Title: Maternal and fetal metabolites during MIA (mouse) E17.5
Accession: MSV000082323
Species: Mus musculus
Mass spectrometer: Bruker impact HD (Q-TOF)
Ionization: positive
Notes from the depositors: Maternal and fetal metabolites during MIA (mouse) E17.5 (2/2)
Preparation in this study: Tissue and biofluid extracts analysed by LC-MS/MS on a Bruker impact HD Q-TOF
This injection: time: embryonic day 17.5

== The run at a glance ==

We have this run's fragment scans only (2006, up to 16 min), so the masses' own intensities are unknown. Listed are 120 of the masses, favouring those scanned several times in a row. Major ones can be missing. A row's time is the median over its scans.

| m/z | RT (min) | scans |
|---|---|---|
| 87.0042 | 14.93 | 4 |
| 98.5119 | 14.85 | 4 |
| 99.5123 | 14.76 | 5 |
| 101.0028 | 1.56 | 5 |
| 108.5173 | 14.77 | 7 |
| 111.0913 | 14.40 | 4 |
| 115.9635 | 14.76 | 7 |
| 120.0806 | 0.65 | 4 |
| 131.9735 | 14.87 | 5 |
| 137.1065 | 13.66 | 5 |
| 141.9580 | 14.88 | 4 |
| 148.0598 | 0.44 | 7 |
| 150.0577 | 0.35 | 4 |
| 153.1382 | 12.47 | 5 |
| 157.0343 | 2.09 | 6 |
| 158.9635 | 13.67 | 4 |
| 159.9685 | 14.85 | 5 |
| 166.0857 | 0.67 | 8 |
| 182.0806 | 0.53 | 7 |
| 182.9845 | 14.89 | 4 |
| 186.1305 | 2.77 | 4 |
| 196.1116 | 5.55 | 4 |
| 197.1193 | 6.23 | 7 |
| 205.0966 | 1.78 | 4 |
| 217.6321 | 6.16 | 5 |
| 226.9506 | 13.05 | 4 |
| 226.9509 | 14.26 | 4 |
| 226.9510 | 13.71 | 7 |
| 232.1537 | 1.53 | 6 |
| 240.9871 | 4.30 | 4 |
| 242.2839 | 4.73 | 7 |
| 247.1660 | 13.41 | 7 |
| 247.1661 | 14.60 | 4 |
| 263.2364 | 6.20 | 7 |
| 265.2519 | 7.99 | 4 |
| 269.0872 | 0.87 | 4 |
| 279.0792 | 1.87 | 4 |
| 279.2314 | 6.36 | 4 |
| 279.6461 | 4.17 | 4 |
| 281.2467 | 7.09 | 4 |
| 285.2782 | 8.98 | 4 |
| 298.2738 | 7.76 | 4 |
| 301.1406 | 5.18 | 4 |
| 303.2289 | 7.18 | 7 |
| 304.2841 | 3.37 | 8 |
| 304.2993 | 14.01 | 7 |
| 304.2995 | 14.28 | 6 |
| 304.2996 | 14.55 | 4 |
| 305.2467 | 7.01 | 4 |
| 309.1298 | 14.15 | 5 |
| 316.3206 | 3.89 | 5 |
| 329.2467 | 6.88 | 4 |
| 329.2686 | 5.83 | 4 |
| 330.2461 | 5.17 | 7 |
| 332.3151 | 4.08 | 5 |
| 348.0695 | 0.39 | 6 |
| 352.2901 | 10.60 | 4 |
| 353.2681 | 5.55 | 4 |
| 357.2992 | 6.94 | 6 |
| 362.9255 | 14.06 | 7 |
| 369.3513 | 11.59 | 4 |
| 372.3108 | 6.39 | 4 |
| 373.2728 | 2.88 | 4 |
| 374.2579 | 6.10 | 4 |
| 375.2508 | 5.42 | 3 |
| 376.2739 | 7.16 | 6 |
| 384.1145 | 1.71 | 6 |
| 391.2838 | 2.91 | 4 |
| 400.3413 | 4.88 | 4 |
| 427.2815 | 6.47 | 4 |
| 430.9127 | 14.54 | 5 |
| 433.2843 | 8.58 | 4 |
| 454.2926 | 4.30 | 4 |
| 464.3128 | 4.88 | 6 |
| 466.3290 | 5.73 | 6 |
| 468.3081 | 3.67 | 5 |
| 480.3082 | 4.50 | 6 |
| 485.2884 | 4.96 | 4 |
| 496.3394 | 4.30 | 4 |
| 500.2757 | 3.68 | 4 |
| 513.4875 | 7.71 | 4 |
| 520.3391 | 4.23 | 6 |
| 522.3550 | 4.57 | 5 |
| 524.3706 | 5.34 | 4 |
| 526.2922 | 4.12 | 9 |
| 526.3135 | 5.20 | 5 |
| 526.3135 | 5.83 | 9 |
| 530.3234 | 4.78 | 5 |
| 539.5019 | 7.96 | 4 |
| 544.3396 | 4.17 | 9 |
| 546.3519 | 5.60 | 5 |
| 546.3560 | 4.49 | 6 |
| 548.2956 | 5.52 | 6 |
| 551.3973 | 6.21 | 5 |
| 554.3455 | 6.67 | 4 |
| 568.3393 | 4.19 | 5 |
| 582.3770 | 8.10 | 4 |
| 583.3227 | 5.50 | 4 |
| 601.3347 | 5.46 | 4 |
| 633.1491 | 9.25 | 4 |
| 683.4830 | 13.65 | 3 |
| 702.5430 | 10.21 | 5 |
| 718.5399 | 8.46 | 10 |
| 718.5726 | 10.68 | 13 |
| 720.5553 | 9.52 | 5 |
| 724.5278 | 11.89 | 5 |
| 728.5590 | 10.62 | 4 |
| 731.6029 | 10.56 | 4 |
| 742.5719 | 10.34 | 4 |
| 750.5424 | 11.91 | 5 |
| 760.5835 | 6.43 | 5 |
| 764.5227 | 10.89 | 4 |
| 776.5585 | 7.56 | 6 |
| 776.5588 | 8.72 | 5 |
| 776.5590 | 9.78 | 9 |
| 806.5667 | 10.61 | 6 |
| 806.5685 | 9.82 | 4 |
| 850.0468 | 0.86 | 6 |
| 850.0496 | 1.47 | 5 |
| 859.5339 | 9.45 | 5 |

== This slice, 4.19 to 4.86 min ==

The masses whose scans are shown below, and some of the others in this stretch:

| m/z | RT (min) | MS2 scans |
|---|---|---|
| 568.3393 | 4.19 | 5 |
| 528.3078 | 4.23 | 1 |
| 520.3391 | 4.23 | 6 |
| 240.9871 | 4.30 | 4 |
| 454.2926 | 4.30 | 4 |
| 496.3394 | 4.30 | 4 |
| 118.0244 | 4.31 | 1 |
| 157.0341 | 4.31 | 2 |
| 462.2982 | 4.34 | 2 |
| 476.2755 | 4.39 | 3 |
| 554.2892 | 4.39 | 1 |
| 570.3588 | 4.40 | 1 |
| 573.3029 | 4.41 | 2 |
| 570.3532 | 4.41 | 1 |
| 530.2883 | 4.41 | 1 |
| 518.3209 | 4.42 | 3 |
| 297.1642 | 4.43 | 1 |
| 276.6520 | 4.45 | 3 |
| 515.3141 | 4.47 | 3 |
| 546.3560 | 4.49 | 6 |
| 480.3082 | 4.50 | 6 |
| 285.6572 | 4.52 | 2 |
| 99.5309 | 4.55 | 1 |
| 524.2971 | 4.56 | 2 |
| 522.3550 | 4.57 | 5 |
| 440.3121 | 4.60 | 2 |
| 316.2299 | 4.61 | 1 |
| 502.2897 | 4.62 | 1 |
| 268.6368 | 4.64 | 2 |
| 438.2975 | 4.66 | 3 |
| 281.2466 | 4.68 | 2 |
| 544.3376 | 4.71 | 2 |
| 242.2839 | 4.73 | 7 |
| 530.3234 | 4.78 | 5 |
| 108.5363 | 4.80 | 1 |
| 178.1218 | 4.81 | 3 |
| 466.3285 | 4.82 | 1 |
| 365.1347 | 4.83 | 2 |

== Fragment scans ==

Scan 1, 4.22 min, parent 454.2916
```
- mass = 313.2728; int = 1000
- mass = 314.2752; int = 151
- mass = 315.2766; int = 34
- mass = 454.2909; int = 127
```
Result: Lipid: LPE 16:0 (C21H44NO7P, [M+H]+).
Peaks: m/z 313.2728 C19H37O3+ (loss of C2H8NO4P); m/z 454.2909 C21H45NO7P+ (precursor)

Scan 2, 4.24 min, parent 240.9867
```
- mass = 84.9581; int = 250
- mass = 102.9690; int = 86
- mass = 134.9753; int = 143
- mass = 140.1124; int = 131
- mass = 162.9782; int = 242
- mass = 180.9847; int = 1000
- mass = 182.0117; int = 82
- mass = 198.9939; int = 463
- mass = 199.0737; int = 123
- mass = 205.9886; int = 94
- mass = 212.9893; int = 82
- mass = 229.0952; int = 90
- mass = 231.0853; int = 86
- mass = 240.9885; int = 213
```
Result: Likely inorganic or metal-containing ion.

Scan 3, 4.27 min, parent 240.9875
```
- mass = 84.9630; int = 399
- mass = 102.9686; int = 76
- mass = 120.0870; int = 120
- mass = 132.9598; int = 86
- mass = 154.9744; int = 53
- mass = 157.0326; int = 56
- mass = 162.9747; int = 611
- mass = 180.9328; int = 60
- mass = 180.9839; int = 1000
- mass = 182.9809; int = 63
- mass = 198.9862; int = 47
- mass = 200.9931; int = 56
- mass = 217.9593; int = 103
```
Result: Likely inorganic or metal-containing ion.

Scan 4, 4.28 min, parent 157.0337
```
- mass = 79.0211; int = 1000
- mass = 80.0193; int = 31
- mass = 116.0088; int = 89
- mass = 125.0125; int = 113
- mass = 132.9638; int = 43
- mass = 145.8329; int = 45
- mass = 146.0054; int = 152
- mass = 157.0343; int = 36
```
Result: Ion formula probably C4H13O2S2+.
Peaks: m/z 79.0211 C2H7OS+ (loss of C2H6OS); m/z 157.0343 C4H13O2S2+ (precursor)

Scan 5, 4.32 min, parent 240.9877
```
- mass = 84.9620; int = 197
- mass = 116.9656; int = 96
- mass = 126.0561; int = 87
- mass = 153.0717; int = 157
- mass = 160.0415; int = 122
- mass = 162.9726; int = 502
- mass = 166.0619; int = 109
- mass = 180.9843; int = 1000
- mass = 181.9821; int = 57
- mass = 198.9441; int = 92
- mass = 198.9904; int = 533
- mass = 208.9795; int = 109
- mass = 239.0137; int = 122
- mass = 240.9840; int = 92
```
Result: Likely inorganic or metal-containing ion.

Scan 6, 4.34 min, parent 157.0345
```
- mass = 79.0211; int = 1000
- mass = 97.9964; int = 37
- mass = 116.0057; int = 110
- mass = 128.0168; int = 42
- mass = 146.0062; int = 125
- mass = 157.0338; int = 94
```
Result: Ion formula probably C4H13O2S2+.
Peaks: m/z 79.0211 C2H7OS+ (loss of C2H6OS); m/z 157.0338 C4H13O2S2+ (precursor)

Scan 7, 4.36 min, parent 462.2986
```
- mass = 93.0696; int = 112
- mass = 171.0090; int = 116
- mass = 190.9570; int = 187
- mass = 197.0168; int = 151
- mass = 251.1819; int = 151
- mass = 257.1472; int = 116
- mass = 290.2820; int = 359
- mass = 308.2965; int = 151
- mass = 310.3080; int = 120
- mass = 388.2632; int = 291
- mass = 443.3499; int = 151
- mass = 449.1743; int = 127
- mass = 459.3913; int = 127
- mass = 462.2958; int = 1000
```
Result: Small ions: 93.0696 C7H9+.

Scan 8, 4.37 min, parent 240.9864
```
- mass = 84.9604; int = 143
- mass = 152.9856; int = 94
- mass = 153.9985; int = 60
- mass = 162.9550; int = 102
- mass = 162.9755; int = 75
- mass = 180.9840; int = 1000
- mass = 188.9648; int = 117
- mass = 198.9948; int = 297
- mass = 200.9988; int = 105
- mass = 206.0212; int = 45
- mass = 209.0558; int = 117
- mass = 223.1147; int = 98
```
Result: Likely inorganic or metal-containing ion.

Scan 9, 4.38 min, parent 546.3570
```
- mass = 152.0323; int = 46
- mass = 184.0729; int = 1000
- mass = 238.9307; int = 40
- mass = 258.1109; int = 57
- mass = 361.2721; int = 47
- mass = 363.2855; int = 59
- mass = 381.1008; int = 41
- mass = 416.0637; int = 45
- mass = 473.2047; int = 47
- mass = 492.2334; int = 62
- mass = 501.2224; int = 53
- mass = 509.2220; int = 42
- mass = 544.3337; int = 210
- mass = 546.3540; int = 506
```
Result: Tentatively the lipid LPC 20:3 (C28H52NO7P, [M+H]+).
Peaks: m/z 184.0729 C5H15NO4P+; m/z 258.1109 C15H16NO3+; m/z 361.2721 C23H37O3+; m/z 546.3540 C28H53NO7P+ (precursor)

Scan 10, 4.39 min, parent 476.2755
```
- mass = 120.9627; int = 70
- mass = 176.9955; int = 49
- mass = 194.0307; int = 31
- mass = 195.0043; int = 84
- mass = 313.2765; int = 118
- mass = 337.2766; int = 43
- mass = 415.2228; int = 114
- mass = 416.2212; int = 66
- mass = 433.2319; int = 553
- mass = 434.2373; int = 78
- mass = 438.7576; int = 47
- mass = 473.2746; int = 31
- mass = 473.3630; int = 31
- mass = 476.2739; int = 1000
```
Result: Appears at about the same time as scan 1, and together they fit one molecule, C21H44NO7P, as [M+H]+ there and [M+Na]+ here. Tentatively the lipid LPE 16:0 (C21H44NO7P, [M+Na]+). A better scan would help confirm this.
Peaks: m/z 415.2228 C19H37NaO6P+ (loss of C2H7NO); m/z 433.2319 C19H39NaO7P+ (loss of C2H5N); m/z 476.2739 C21H44NNaO7P+ (precursor)

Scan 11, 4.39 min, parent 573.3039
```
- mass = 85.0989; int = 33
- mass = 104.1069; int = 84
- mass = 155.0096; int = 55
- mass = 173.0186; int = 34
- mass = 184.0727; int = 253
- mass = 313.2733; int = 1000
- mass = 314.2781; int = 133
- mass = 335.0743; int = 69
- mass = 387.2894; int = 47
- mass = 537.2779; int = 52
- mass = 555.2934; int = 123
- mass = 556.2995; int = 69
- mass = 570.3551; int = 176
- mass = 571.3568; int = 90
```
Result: Probably LPI 16:0, C25H49O12P, as [M+H]+.
Peaks: m/z 155.0096 C3H8O5P+; m/z 313.2733 C19H37O3+; m/z 335.0743 C9H20O11P+; m/z 537.2779 C25H46O10P+ (loss of 2 H2O); m/z 555.2934 C25H48O11P+ (loss of H2O)

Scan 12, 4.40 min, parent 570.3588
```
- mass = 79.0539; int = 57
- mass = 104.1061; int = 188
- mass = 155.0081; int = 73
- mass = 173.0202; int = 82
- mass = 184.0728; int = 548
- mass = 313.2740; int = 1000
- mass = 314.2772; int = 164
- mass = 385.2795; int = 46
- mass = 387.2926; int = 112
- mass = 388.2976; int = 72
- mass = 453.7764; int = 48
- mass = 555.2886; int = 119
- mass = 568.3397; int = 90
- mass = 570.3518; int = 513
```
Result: Tentatively the lipid LPC 22:5 (C30H52NO7P, [M+H]+).
Peaks: m/z 79.0539 C6H7+; m/z 104.1061 C5H14NO+; m/z 173.0202 C3H10O6P+; m/z 184.0728 C5H15NO4P+; m/z 313.2740 C19H37O3+; m/z 387.2926 C28H37N+•; m/z 570.3518 C30H53NO7P+ (precursor)

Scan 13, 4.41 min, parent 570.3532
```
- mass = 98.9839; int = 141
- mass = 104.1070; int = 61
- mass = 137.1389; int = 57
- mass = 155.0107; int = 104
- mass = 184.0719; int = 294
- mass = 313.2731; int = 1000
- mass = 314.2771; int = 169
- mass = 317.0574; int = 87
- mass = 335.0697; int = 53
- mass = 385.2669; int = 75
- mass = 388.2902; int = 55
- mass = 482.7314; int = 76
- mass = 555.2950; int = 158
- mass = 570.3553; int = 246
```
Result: Ion formula probably C30H53NO7P+.
Peaks: m/z 98.9839 H4O4P+; m/z 104.1070 C5H14NO+; m/z 155.0107 C3H8O5P+; m/z 184.0719 C5H15NO4P+; m/z 313.2731 C19H37O3+; m/z 570.3553 C30H53NO7P+ (precursor)

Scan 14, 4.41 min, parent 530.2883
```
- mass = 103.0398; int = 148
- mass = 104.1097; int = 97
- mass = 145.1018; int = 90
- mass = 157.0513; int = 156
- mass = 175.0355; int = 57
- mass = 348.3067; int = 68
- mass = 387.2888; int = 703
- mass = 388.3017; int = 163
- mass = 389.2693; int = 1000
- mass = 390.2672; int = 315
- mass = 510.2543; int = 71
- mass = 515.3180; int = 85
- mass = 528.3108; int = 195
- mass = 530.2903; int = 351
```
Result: Ion formula probably C26H45NO8P+.
Peaks: m/z 157.0513 C10H7NO+•; m/z 175.0355 C3H12O6P+; m/z 387.2888 C25H39O3+ (loss of CH6NO5P); m/z 389.2693 C24H37O4+ (loss of C2H8NO4P); m/z 530.2903 C26H45NO8P+ (precursor)

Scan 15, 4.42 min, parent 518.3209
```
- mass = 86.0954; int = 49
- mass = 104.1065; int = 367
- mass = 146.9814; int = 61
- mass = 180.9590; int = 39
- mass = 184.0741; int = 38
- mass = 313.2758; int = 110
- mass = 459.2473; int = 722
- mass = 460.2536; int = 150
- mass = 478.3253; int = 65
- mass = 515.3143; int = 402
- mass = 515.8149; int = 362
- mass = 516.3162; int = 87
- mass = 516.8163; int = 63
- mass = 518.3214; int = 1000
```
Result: Probably LPC 16:0, C24H50NO7P, as [M+Na]+.
Peaks: m/z 86.0954 C5H12N+; m/z 104.1065 C5H14NO+; m/z 146.9814 C2H5NaO4P+; m/z 313.2758 C22H35N+•; m/z 459.2473 C21H41NaO7P+ (loss of C3H9N); m/z 518.3214 C24H50NNaO7P+ (precursor)

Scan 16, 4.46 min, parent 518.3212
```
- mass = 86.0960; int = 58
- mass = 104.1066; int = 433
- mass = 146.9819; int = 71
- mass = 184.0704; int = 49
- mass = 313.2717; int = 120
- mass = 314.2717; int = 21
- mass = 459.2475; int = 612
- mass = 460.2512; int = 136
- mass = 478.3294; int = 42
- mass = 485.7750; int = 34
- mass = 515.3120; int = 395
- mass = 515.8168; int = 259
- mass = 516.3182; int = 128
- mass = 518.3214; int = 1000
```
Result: Probably LPC 16:0, C24H50NO7P, as [M+Na]+.
Peaks: m/z 86.0960 C5H12N+; m/z 104.1066 C5H14NO+; m/z 146.9819 C2H5NaO4P+; m/z 313.2717 C19H37O3+; m/z 459.2475 C21H41NaO7P+ (loss of C3H9N); m/z 478.3294 C24H49NO6P+ (loss of HNaO); m/z 518.3214 C24H50NNaO7P+ (precursor)

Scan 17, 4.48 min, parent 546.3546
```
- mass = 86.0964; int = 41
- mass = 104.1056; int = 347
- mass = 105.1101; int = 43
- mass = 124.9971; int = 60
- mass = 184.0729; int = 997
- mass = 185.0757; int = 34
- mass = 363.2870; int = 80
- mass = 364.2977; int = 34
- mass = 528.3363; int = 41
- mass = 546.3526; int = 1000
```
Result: Lipid: LPC 20:3 (C28H52NO7P, [M+H]+).
Peaks: m/z 86.0964 C5H12N+; m/z 104.1056 C5H14NO+; m/z 184.0729 C5H15NO4P+; m/z 363.2870 C23H39O3+ (loss of C5H14NO4P); m/z 546.3526 C28H53NO7P+ (precursor)

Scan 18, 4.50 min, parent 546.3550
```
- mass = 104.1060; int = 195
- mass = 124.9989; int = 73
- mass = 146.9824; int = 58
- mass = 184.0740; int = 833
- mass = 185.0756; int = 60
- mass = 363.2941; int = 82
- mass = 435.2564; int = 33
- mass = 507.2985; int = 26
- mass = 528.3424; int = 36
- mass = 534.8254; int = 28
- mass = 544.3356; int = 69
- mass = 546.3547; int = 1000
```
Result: Tentatively the lipid LPC 20:3 (C28H52NO7P, [M+H]+). A better scan would help confirm this.
Peaks: m/z 104.1060 C5H14NO+; m/z 124.9989 C2H6O4P+; m/z 528.3424 C28H51NO6P+ (loss of H2O); m/z 546.3547 C28H53NO7P+ (precursor)

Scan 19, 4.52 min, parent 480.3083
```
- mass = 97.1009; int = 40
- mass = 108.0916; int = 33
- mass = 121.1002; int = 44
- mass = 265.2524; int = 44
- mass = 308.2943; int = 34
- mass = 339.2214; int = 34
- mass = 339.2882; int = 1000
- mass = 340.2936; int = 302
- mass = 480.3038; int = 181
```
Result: Composition C23H47NO7P+; not identified further. A better scan would help confirm this.
Peaks: m/z 121.1002 C9H13+; m/z 265.2524 C18H33O+; m/z 339.2882 C21H39O3+ (loss of C2H8NO4P); m/z 480.3038 C23H47NO7P+ (precursor)

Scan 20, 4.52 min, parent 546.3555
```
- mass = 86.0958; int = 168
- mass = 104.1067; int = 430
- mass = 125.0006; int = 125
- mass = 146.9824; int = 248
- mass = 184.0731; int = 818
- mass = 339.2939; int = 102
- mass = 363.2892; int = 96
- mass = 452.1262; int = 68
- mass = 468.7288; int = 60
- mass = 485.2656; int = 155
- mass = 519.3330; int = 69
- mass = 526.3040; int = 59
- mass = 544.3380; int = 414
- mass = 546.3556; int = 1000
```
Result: Tentatively the lipid LPC 20:3 (C28H52NO7P, [M+H]+).
Peaks: m/z 86.0958 C5H12N+; m/z 104.1067 C5H14NO+; m/z 184.0731 C5H15NO4P+; m/z 363.2892 C23H39O3+ (loss of C5H14NO4P); m/z 546.3556 C28H53NO7P+ (precursor)

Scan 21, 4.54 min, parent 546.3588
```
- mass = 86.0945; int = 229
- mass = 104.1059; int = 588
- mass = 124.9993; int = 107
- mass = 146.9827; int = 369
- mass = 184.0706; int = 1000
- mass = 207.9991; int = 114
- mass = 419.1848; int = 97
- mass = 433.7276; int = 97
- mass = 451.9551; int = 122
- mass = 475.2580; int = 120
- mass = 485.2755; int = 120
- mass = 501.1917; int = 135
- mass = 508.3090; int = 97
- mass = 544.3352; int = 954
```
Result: Small ions: 104.1059 C5H14NO+.

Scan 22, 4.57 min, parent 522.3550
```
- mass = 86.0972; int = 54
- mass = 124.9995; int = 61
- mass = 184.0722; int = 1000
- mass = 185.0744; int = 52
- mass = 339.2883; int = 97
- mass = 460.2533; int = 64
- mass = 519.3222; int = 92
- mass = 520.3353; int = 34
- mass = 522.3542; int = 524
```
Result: Composition C26H53NO7P+; not identified further. A better scan would help confirm this.
Peaks: m/z 124.9995 C2H6O4P+; m/z 184.0722 C5H15NO4P+; m/z 339.2883 C21H39O3+ (loss of C5H14NO4P); m/z 522.3542 C26H53NO7P+ (precursor)

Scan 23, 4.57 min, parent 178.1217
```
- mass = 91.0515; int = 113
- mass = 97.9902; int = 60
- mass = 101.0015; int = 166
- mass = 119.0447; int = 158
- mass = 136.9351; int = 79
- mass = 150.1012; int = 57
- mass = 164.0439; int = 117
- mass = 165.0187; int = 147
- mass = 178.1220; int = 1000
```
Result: Ion formula probably C11H16NO+. A better scan would help confirm this.

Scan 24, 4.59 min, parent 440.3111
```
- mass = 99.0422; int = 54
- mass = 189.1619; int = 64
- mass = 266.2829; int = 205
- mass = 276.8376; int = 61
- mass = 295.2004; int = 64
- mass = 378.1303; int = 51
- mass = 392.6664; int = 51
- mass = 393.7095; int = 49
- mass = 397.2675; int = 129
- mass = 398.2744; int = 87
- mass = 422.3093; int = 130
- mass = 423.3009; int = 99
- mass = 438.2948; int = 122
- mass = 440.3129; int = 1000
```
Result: Unknown.

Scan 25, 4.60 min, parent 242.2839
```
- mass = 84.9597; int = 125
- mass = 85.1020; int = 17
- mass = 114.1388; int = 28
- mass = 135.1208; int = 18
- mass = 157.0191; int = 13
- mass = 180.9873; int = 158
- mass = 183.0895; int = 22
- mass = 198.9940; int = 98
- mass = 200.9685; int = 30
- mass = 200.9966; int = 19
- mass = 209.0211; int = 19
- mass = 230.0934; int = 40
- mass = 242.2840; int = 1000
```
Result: Ion formula probably C16H36N+.

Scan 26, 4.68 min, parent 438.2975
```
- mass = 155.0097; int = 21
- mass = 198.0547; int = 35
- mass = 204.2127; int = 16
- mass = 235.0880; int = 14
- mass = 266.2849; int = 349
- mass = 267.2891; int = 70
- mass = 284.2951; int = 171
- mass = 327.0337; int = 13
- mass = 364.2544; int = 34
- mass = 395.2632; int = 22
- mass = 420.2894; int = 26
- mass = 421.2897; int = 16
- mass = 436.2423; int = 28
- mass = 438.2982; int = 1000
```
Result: Composition C21H45NO6P+; not identified further. A better scan would help confirm this.

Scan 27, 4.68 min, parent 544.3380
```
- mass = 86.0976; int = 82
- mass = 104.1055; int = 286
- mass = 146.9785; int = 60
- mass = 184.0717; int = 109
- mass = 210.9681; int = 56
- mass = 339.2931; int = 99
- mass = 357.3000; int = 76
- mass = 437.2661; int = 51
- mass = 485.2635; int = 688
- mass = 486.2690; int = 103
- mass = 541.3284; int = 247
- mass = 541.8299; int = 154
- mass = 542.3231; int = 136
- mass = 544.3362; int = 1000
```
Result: Ion C26H52NNaO7P+, likely [M+Na]+ of C26H52NO7P; structure open.

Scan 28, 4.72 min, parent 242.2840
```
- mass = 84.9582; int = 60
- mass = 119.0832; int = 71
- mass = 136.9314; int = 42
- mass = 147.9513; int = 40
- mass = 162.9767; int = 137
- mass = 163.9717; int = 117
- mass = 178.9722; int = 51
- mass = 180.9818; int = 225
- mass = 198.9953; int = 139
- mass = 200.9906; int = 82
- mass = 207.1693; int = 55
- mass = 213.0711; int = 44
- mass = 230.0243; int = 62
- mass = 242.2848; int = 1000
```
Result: Ion formula probably C16H36N+.

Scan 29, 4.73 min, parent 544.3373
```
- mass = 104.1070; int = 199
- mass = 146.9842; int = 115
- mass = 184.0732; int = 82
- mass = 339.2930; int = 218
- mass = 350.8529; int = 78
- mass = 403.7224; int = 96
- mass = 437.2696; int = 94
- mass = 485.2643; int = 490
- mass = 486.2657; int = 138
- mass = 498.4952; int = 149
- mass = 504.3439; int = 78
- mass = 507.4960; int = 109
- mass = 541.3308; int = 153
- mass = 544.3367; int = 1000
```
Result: Tentatively the lipid LPC 18:1 (C26H52NO7P, [M+Na]+).

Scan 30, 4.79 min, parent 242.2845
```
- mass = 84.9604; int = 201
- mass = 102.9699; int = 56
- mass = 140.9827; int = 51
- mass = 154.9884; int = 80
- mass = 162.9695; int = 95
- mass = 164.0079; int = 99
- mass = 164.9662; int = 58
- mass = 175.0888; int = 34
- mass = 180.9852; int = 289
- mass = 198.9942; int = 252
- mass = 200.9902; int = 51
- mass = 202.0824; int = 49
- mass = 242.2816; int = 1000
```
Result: Ion formula probably C16H36N+. A better scan would help confirm this.

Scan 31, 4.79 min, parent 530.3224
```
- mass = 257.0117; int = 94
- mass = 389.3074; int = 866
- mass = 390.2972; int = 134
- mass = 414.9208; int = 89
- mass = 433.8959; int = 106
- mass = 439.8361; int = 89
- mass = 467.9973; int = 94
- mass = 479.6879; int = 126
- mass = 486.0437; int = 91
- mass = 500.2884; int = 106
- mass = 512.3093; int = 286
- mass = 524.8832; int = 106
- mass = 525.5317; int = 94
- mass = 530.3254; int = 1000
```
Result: Ion formula probably C27H49NO7P+.

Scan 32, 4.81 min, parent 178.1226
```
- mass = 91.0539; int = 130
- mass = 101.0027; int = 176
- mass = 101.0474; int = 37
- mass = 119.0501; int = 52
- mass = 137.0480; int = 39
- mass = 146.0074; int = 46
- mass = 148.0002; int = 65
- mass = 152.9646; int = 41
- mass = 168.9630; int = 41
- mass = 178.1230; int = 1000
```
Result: Ion formula probably C11H16NO+. A better scan would help confirm this.

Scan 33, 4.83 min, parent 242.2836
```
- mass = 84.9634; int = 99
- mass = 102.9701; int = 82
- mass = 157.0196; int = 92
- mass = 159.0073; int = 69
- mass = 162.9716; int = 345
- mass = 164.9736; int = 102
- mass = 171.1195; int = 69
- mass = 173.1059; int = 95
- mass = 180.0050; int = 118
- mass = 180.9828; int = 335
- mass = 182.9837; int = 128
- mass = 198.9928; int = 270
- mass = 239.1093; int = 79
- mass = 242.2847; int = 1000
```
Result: Ion formula probably C16H36N+. Much of the strong signal is not assigned to this ion.

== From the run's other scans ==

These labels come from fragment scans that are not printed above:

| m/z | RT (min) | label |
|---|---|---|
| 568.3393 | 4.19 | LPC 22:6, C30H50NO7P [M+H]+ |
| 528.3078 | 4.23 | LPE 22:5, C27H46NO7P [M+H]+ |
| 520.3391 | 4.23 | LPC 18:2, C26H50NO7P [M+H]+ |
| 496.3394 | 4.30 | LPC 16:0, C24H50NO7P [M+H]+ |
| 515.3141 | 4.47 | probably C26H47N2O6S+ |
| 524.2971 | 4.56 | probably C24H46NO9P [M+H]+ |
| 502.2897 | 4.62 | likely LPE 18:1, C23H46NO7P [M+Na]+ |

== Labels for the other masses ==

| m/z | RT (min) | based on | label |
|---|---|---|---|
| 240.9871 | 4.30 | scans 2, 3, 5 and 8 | probably an inorganic or metal-containing ion |
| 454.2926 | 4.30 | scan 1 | LPE 16:0, C21H44NO7P [M+H]+ |
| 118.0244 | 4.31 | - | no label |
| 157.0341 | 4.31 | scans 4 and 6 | tentatively C4H13O2S2+ |
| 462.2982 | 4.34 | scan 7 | no label |
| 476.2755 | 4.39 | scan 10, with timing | probably [M+Na]+ of the molecule that gives 454.2926 (LPE 16:0) |
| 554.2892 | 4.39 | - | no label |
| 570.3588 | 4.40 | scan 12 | tentatively LPC 22:5, C30H52NO7P [M+H]+ |
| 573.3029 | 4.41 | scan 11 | likely LPI 16:0, C25H49O12P [M+H]+ |
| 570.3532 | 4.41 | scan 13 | tentatively C30H53NO7P+ |
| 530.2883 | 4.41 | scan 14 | tentatively C26H45NO8P+ |
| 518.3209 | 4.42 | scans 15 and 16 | likely LPC 16:0, C24H50NO7P [M+Na]+ |
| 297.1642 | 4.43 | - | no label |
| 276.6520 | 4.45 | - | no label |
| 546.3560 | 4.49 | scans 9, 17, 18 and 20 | LPC 20:3, C28H52NO7P [M+H]+ |
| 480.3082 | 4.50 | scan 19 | probably C23H47NO7P+ |
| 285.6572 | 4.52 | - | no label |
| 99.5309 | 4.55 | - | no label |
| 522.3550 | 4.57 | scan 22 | probably C26H53NO7P+ |
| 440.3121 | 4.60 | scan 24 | no label |
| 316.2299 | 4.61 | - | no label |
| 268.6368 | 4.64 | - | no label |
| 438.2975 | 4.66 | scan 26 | probably C21H45NO6P+ |
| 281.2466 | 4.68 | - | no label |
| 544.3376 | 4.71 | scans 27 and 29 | tentatively LPC 18:1, C26H52NO7P [M+Na]+ |
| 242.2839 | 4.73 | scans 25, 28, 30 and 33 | tentatively C16H36N+ |
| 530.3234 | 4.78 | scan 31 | tentatively C27H49NO7P+ |
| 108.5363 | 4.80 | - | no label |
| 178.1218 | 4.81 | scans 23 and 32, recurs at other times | tentatively C11H16NO+ (perhaps background, or a peak's tail) |
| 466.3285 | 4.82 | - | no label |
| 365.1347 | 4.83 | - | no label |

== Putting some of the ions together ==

- At 4.30 min, 2 masses probably come from one molecule, LPE 16:0 (C21H44NO7P): 454.2926 [M+H]+ and 476.2755 [M+Na]+.